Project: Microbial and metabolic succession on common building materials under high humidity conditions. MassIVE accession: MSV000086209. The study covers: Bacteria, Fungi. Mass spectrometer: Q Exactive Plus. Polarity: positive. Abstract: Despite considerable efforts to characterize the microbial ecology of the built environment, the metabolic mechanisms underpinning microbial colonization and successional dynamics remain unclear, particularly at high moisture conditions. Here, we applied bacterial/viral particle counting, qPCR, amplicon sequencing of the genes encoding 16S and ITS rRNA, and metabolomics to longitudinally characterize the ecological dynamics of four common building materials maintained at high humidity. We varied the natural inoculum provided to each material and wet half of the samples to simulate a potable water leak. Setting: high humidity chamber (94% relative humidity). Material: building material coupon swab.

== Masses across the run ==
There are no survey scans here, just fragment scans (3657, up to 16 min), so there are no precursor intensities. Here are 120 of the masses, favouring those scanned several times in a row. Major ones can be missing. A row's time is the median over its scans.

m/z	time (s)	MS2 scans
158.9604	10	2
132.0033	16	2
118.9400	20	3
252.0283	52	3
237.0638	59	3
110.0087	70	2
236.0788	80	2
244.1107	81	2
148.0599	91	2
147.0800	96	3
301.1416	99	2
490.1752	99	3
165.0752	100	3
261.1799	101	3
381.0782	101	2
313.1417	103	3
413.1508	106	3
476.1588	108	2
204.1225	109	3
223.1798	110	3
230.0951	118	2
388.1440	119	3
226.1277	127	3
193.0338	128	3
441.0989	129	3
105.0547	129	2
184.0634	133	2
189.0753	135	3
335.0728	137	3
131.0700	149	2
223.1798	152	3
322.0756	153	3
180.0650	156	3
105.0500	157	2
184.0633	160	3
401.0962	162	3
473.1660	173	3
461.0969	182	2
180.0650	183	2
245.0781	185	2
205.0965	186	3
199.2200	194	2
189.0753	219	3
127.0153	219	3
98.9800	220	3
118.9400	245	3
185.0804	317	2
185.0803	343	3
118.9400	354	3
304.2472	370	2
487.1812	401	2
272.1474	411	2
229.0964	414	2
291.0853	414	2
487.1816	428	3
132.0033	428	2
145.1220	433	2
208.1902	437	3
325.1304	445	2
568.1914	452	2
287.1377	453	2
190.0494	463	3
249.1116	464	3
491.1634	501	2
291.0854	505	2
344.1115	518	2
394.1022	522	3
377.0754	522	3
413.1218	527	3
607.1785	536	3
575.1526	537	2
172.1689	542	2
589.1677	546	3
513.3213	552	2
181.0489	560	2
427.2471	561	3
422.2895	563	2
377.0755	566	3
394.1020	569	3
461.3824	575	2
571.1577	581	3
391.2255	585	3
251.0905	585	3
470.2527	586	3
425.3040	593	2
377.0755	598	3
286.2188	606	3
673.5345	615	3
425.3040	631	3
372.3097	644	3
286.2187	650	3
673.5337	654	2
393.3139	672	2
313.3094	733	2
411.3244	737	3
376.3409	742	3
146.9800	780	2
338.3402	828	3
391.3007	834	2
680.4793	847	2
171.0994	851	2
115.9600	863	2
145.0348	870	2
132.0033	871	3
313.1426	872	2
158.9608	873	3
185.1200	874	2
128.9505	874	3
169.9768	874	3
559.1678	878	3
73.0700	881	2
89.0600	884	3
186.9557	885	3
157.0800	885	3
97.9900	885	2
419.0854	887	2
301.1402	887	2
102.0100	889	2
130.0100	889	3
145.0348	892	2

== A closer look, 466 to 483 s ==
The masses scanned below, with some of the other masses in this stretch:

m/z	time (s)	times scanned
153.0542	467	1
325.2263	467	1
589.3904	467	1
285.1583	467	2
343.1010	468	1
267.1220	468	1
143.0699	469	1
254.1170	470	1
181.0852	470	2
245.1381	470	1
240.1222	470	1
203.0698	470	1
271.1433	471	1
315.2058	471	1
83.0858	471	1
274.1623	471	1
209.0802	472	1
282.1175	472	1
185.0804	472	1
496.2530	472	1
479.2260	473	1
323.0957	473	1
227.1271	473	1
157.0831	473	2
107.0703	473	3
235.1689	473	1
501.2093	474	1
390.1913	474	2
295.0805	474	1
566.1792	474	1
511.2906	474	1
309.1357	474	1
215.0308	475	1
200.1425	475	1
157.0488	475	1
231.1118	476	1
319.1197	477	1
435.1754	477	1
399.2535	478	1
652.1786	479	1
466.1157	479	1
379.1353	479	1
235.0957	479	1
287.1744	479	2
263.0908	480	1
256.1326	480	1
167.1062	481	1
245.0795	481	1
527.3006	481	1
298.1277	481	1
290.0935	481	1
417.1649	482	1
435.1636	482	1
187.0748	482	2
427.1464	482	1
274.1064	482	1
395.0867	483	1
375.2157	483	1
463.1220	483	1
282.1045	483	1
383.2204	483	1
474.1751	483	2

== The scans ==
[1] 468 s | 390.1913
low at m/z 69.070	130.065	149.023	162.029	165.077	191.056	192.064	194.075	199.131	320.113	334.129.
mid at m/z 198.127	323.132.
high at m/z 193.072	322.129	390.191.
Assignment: C22H23N5O2, seen as [M+H]+. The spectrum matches Roquefortine C, C=CC(C)(C)C12CC3C(O)=NC(=Cc4cnc[nH]4)C(=O)N3C1Nc1ccccc12 (MSI level 2). Compound class: Organoheterocyclic compounds > Indoles and derivatives.
Peak formulas, by exact mass:
- 69.070 C5H9+ from *C(C)(C)C=C
- 130.065 C9H8N+
- 162.029 C7H4N3O2+
- 165.077 C7H9N4O+
- 191.056 C8H7N4O2+
- 193.072 C8H9N4O2+
- 198.127 C14H16N+
- 320.113 C17H14N5O2+ from *C12CC3C(O)=NC(=Cc4cnc[nH]4)C(=O)N3C1Nc1ccccc12
- 322.129 C17H16N5O2+ from *C12CC3C(O)=NC(=Cc4cnc[nH]4)C(=O)N3C1Nc1ccccc12
- 334.129 C18H16N5O2+
- 390.191 precursor

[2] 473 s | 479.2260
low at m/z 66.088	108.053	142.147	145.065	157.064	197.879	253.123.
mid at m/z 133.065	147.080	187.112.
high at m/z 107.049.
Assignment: Tentatively OCC1OC(OC(CCc2ccc(O)cc2)CC(O)CCc2ccc(O)cc2)C(O)C(O)C1O or a related isomer (C25H34O9, [M+H]+).
Peak formulas, by exact mass:
- 107.049 C7H7O+
- 133.065 C9H9O+
- 147.080 C10H11O+
- 187.112 C13H15O+

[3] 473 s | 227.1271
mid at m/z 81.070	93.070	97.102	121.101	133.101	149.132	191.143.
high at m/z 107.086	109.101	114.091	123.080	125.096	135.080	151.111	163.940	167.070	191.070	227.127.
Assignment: Composition C12H19O4+; not identified further.
Peak formulas, by exact mass:
- 81.070 C6H9+
- 93.070 C7H9+
- 97.102 C7H13+
- 107.086 C8H11+
- 109.101 C8H13+
- 121.101 C9H13+
- 123.080 C8H11O+
- 125.096 C8H13O+
- 133.101 C10H13+
- 135.080 C9H11O+
- 149.132 C11H17+
- 151.111 C10H15O+
- 167.070 C9H11O3+
- 227.127 precursor

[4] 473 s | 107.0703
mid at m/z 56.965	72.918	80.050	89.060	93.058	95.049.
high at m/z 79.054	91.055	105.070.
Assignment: Composition C4H11O3+; not identified further. A better scan would help confirm this.

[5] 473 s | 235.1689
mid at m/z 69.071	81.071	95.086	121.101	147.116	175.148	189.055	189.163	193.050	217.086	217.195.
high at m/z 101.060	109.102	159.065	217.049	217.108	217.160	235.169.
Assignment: C15H23O2+; most likely C15H22O2 as [M+H]+. No structure assigned.
Peak formulas, by exact mass:
- 69.071 C5H9+
- 81.071 C6H9+
- 95.086 C7H11+
- 101.060 C5H9O2+
- 109.102 C8H13+
- 121.101 C9H13+
- 147.116 C11H15+
- 175.148 C13H19+
- 189.163 C14H21+
- 235.169 precursor

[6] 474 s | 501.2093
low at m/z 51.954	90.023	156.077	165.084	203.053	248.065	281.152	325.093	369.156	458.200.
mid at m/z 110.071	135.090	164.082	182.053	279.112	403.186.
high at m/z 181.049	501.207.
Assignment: Elutes with scan 2, and together they fit one molecule, C25H34O9, as [M+H]+ there and [M+Na]+ here. Tentatively OCC1OC(OC(CCc2ccc(O)cc2)CC(O)CCc2ccc(O)cc2)C(O)C(O)C1O or a related isomer (C25H34O9, [M+Na]+). This ion alone may not settle the call.
Peak formulas, by exact mass:
- 181.049 C9H9O4+
- 203.053 C6H12NaO6+
- 325.093 C15H17O8+
- 369.156 C18H25O8+
- 501.207 precursor

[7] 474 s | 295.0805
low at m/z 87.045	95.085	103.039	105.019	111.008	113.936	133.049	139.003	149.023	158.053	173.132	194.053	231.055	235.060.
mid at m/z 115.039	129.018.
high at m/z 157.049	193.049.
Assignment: Tentative composition C14H15O7+.
Peak formulas, by exact mass:
- 115.039 C5H7O3+
- 129.018 C5H5O4+
- 133.049 C5H9O4+
- 157.049 C7H9O4+
- 193.049 C10H9O4+

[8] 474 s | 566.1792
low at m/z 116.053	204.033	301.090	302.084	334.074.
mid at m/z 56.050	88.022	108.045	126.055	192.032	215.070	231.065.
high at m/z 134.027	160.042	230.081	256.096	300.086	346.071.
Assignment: Small ions: 126.055 C6H8NO2+, 108.045 C6H6NO+, 56.050 C3H6N+.

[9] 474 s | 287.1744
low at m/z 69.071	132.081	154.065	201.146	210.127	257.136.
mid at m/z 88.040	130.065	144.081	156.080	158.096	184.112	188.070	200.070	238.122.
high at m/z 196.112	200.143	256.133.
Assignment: C17H23N2O2+; most likely C17H22N2O2 as [M+H]+. No structure assigned.
Peak formulas, by exact mass:
- 69.071 C5H9+
- 88.040 C3H6NO2+
- 130.065 C9H8N+
- 132.081 C9H10N+
- 144.081 C10H10N+
- 154.065 C11H8N+
- 156.080 C11H10N+
- 158.096 C11H12N+
- 184.112 C13H14N+
- 188.070 C11H10NO2+
- 196.112 C14H14N+
- 200.070 C12H10NO2+
- 200.143 C14H18N+
- 210.127 C15H16N+
- 238.122 C16H16NO+
- 256.133 C16H18NO2+
Chance of each structure for C17H22N2O2 [M+H]+:
- 27% CNC(Cc1c[nH]c2cccc(CC=C(C)C)c12)C(=O)O
- 5% CC(C)=CCC12CC(C(=O)O)N(C)C1Nc1ccccc12 (in silico)
- 68% something else

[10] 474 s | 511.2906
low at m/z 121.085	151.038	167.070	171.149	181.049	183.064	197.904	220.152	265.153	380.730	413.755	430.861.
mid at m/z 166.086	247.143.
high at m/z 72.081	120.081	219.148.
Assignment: Likely Bilaid A, CC(C)C(NC(=O)C(N)Cc1ccccc1)C(=O)NC(C(=O)NC(Cc1ccccc1)C(=O)O)C(C)C or a close isomer (C28H38N4O5, [M+H]+).
Peak formulas, by exact mass:
- 72.081 C4H10N+
- 120.081 C8H10N+
- 166.086 C9H12NO2+
- 171.149 C9H19N2O+
- 219.148 C13H19N2O+
- 247.143 C14H19N2O2+
- 265.153 C14H21N2O3+

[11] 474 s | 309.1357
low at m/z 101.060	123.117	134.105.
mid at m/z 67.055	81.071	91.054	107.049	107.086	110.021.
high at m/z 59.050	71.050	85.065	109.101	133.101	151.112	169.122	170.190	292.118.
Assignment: Small ions: 169.122 C10H17O2+, 151.112 C10H15O+, 133.101 C10H13+, 123.117 C9H15+, 109.101 C8H13+, 107.086 C8H11+, 107.049 C7H7O+, 101.060 C5H9O2+, 91.054 C7H7+, 85.065 C5H9O+, 81.071 C6H9+, 71.050 C4H7O+, 67.055 C5H7+, 59.050 C3H7O+.

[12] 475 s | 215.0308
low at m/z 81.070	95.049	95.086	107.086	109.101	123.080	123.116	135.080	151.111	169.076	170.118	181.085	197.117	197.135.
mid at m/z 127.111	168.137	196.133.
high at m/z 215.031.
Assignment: Composition C10H8NaO4+; not identified further. This ion alone may not settle the call.

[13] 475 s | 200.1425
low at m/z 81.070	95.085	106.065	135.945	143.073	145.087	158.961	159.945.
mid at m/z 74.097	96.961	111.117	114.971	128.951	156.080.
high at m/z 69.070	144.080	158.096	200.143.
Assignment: Composition C14H18N+; not identified further.
Peak formulas, by exact mass:
- 69.070 C5H9+
- 74.097 C4H12N+
- 81.070 C6H9+
- 95.085 C7H11+
- 106.065 C7H8N+
- 111.117 C8H15+
- 144.080 C10H10N+
- 156.080 C11H10N+
- 158.096 C11H12N+
- 200.143 precursor
Chance of each structure for C14H17N [M+H]+:
- 9% 5-(2,6,6-trimethylcyclohexen-1-yl)pent-4-en-2-ynenitrile, CC1=C(C=CC#CC#N)C(C)(C)CCC1
- 3% 7'-methylspiro[cyclohexane-1,3'-indole], Cc1cccc2c1N=CC21CCCCC1
- 88% something else

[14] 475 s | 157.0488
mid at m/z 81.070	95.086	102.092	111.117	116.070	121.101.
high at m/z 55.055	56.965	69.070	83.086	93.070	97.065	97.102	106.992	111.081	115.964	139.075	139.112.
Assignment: Tentative composition C7H9O4+. Some main peaks are unassigned, so the spectrum may be mixed.

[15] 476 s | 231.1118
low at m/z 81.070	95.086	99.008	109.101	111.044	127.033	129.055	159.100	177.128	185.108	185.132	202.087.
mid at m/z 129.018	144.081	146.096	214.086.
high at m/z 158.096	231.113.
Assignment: C13H15N2O2+; most likely C13H14N2O2 as [M+H]+. No structure assigned.
Peak formulas, by exact mass:
- 95.086 C7H11+
- 111.044 C6H7O2+
- 144.081 C10H10N+
- 146.096 C10H12N+
- 158.096 C11H12N+
- 185.108 C12H13N2+
- 214.086 C13H12NO2+
- 231.113 precursor
Chance of each structure for C13H14N2O2 [M+H]+:
- 37% Tetrahydroharman-3-carboxylic acid, CC1NC(C(=O)O)Cc2c1[nH]c1ccccc21
- 63% something else

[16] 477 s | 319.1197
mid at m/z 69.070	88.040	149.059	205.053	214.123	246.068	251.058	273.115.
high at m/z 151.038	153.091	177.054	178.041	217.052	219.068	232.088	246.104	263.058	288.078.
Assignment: C17H20ClN2O2+; most likely C17H19ClN2O2 as [M+H]+. No structure assigned.
Peak formulas, by exact mass:
- 69.070 C5H9+
- 88.040 C3H6NO2+
- 149.059 C9H9O2+
- 153.091 C9H13O2+
- 178.041 C10H9ClN+
- 205.053 C11H10ClN2+
- 214.123 C14H16NO+
- 217.052 C12H10ClN2+
- 219.068 C12H12ClN2+
- 232.088 C14H15ClN+
- 246.068 C14H13ClNO+
- 246.104 C15H17ClN+
- 251.058 C12H12ClN2O2+
- 263.058 C13H12ClN2O2+
- 273.115 C16H18ClN2+
- 288.078 C16H15ClNO2+

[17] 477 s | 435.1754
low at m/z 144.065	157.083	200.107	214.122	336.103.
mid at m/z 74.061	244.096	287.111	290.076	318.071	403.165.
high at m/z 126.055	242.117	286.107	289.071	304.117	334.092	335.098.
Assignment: Small ions: 144.065 C6H10NO3+, 126.055 C6H8NO2+, 74.061 C3H8NO+.

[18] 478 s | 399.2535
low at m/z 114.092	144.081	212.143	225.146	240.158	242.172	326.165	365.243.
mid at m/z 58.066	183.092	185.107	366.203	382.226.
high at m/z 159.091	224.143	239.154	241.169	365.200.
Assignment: C26H31N4+; most likely C26H30N4 as [M+H]+. No structure assigned.
Peak formulas, by exact mass:
- 58.066 C3H8N+
- 144.081 C10H10N+
- 159.091 C10H11N2+
- 183.092 C12H11N2+
- 185.107 C12H13N2+
- 212.143 C15H18N+
- 224.143 C16H18N+
- 239.154 C16H19N2+
- 241.169 C16H21N2+
- 326.165 C22H20N3+
- 382.226 C26H28N3+
Chance of each structure for C26H30N4 [M+H]+:
- 41% Communesin K, CC(C)=CC1c2cccc3c2C24CCN1C1NCCC12c1ccccc1NC4N3C
- 11% c1ccc2c3c([nH]c2c1)C(CCCCC1NCCc2c1[nH]c1ccccc21)NCC3
- 3% CC1(C)CC23c4ccccc4NC2N2C(c4[nH]c5ccccc5c4CC2(C)C)C3N1
- 45% something else

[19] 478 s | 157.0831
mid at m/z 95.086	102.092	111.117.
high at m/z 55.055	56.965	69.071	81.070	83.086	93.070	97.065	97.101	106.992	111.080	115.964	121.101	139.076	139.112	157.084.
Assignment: Tentative composition C6H14NaO3+. A better scan would help confirm this.

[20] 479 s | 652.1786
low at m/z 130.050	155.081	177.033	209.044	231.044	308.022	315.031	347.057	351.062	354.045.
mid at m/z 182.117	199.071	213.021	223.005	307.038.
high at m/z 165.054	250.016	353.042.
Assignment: Tentative composition C28H34N3O13S+.
Peak formulas, by exact mass:
- 155.081 C7H11N2O2+
- 165.054 C9H9O3+
- 182.117 C10H16NO2+
- 199.071 C8H11N2O4+
- 209.044 C10H9O5+
- 213.021 C9H9O4S+
- 351.062 C18H11N2O6+

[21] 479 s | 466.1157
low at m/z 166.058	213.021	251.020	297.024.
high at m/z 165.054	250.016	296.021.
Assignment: C21H24NO9S+; most likely C21H23NO9S as [M+H]+. No structure assigned.
Peak formulas, by exact mass:
- 165.054 C9H9O3+
- 213.021 C9H9O4S+
- 250.016 C11H8NO4S+
- 296.021 C12H10NO6S+

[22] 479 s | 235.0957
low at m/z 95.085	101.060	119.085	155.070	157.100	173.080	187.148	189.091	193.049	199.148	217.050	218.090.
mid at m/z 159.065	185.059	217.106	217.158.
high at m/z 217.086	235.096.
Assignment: C13H15O4+; most likely C13H14O4 as [M+H]+. No structure assigned.
Peak formulas, by exact mass:
- 95.085 C7H11+
- 101.060 C5H9O2+
- 119.085 C9H11+
- 155.070 C8H11O3+
- 157.100 C12H13+
- 159.065 C7H11O4+
- 185.059 C12H9O2+
- 189.091 C12H13O2+
- 193.049 C10H9O4+
- 217.086 C13H13O3+
- 235.096 precursor

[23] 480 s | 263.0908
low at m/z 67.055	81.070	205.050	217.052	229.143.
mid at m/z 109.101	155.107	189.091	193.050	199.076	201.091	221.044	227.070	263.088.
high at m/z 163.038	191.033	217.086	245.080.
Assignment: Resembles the [M+H-H2O]+ spectrum of 3-(2,4-dihydroxypentyl)-8-hydroxy-6-methoxyisochromen-1-one (COc1cc(O)c2c(=O)oc(CC(O)CC(C)O)cc2c1, m/z 277.1071); the precursor differs by -CH2. Ion formula C14H15O5+. The scaffold is a hypothesis.
Peak formulas, by exact mass:
- 67.055 C5H7+
- 163.038 C9H7O3+
- 189.091 C12H13O2+
- 191.033 C10H7O4+
- 193.050 C10H9O4+
- 199.076 C13H11O2+
- 201.091 C13H13O2+
- 205.050 C11H9O4+
- 217.086 C13H13O3+
- 221.044 C11H9O5+
- 227.070 C14H11O3+
- 245.080 C14H13O4+
- 263.088 precursor

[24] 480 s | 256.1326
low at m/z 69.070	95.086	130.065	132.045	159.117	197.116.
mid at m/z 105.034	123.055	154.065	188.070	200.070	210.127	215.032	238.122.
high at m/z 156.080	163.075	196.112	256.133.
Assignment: Composition C16H18NO2+; not identified further.
Peak formulas, by exact mass:
- 69.070 C5H9+
- 95.086 C7H11+
- 105.034 C7H5O+
- 130.065 C9H8N+
- 132.045 C8H6NO+
- 154.065 C11H8N+
- 156.080 C11H10N+
- 159.117 C12H15+
- 163.075 C10H11O2+
- 188.070 C11H10NO2+
- 196.112 C14H14N+
- 200.070 C12H10NO2+
- 210.127 C15H16N+
- 238.122 C16H16NO+
- 256.133 precursor

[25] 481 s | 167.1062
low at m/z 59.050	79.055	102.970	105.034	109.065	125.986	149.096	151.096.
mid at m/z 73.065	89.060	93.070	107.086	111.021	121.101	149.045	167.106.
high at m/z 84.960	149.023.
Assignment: C10H15O2+; most likely C10H14O2 as [M+H]+. No structure assigned. Some main peaks are unassigned, so the spectrum may be mixed.

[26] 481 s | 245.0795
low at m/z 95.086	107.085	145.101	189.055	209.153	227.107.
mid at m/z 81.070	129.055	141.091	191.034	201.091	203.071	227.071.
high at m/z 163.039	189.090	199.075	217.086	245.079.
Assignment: Composition C14H13O4+; not identified further.
Peak formulas, by exact mass:
- 81.070 C6H9+
- 129.055 C6H9O3+
- 145.101 C11H13+
- 163.039 C9H7O3+
- 189.055 C11H9O3+
- 189.090 C12H13O2+
- 191.034 C10H7O4+
- 199.075 C13H11O2+
- 201.091 C13H13O2+
- 203.071 C12H11O3+
- 217.086 C13H13O3+
- 227.071 C14H11O3+
- 245.079 precursor

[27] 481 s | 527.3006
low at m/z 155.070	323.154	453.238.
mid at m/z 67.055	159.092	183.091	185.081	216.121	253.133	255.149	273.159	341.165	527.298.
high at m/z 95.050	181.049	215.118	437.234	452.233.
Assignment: Small ions: 159.092 C10H11N2+, 155.070 C8H11O3+, 95.050 C6H7O+, 67.055 C5H7+. Commonly read as 159.092 (tryptophan immonium), though other structures fit.

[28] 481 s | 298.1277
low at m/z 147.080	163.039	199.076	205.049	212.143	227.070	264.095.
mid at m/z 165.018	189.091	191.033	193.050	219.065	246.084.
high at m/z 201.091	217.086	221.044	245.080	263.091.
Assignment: C14H20NO6+; most likely C14H16O6 as [M+NH4]+. No structure assigned. Likely class: Isocoumarins and derivatives.
Peak formulas, by exact mass:
- 147.080 C10H11O+
- 163.039 C9H7O3+
- 165.018 C8H5O4+
- 189.091 C12H13O2+
- 193.050 C10H9O4+
- 199.076 C13H11O2+
- 201.091 C13H13O2+
- 205.049 C11H9O4+
- 217.086 C13H13O3+
- 219.065 C12H11O4+
- 221.044 C11H9O5+
- 227.070 C14H11O3+
- 245.080 C14H13O4+
- 263.091 C14H15O5+
Chance of each structure for C14H16O6 [M+NH4]+:
- 49% CC(O)CC(O)Cc1cc2cc(O)cc(O)c2c(=O)o1
- 51% something else

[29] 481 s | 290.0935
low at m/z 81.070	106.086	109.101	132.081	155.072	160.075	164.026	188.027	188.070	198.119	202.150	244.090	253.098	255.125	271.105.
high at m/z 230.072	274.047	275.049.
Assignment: Losses from the precursor: C2H4O2 to 230.072. Small ions: 132.081 C9H10N+, 109.101 C8H13+, 81.070 C6H9+.

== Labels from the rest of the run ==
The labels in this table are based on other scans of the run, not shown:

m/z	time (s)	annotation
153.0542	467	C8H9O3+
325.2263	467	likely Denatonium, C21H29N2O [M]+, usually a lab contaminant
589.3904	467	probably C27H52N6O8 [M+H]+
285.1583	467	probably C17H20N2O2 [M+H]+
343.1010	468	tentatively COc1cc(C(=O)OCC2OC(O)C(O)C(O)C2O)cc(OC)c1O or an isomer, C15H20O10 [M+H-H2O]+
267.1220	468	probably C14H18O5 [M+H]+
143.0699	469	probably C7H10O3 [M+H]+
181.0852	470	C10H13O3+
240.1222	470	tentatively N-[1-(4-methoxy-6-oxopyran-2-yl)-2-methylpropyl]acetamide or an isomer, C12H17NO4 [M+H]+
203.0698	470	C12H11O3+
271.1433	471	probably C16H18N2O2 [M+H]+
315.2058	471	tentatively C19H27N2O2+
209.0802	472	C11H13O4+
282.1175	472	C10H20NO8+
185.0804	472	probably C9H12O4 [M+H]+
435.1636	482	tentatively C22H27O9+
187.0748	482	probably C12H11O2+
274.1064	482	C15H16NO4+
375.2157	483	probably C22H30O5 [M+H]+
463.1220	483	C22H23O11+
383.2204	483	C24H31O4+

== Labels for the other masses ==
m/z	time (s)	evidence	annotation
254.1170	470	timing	probably [M+H-NH3]+ of the molecule that gives 271.1433 (C16H18N2O2)
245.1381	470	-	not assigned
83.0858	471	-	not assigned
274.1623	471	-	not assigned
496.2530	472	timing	probably [M+NH4]+ of the molecule that gives 479.2260 (C25H34O9)
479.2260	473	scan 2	tentatively OCC1OC(OC(CCc2ccc(O)cc2)CC(O)CCc2ccc(O)cc2)C(O)C(O)C1O or an isomer, C25H34O9 [M+H]+
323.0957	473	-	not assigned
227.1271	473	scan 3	C12H19O4+
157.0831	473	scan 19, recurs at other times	tentatively C6H14NaO3+ (perhaps background, or a peak's tail)
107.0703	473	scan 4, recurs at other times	probably C4H11O3+ (perhaps background, or a peak's tail)
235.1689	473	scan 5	probably C15H22O2 [M+H]+
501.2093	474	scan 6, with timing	probably [M+Na]+ of the molecule that gives 479.2260 (C25H34O9)
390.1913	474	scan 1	putatively Roquefortine C, C22H23N5O2 [M+H]+
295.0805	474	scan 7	tentatively C14H15O7+
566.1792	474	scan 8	not assigned
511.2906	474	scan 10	likely Bilaid A or an isomer, C28H38N4O5 [M+H]+
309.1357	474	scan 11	not assigned
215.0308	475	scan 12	probably C10H8NaO4+
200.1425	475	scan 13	C14H18N+
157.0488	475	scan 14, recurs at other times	tentatively C7H9O4+ (the spectrum may be mixed) (perhaps background, or a peak's tail)
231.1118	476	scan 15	probably C13H14N2O2 [M+H]+
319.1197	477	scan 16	probably C17H19ClN2O2 [M+H]+
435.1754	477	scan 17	not assigned
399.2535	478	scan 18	probably C26H30N4 [M+H]+
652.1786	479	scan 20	tentatively C28H34N3O13S+
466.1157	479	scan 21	probably C21H23NO9S [M+H]+
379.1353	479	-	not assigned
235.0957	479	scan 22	probably C13H14O4 [M+H]+
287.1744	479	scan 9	probably C17H22N2O2 [M+H]+
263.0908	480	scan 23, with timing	probably [M+H-H2O]+ of the molecule that gives 298.1277 (C14H16O6)
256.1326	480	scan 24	C16H18NO2+
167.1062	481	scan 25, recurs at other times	probably C10H14O2 [M+H]+ (the spectrum may be mixed) (perhaps background, or a peak's tail)
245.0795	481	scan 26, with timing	probably [M+H-2H2O]+ of the molecule that gives 298.1277 (C14H16O6)
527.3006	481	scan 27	not assigned
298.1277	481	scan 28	probably C14H16O6 [M+NH4]+
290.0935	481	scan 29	not assigned
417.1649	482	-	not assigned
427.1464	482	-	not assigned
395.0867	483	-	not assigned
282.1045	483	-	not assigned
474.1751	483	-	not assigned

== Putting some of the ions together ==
- At 471 s, 2 masses probably come from one molecule, C16H18N2O2: 271.1433 [M+H]+ and 254.1170 [M+H-NH3]+.
- At 473 s, 3 masses probably come from one molecule, tentatively OCC1OC(OC(CCc2ccc(O)cc2)CC(O)CCc2ccc(O)cc2)C(O)C(O)C1O or an isomer (C25H34O9): 479.2260 [M+H]+, 501.2093 [M+Na]+ and 496.2530 [M+NH4]+.
- At 481 s, 3 masses probably come from one molecule, C14H16O6: 298.1277 [M+NH4]+, 263.0908 [M+H-H2O]+ and 245.0795 [M+H-2H2O]+.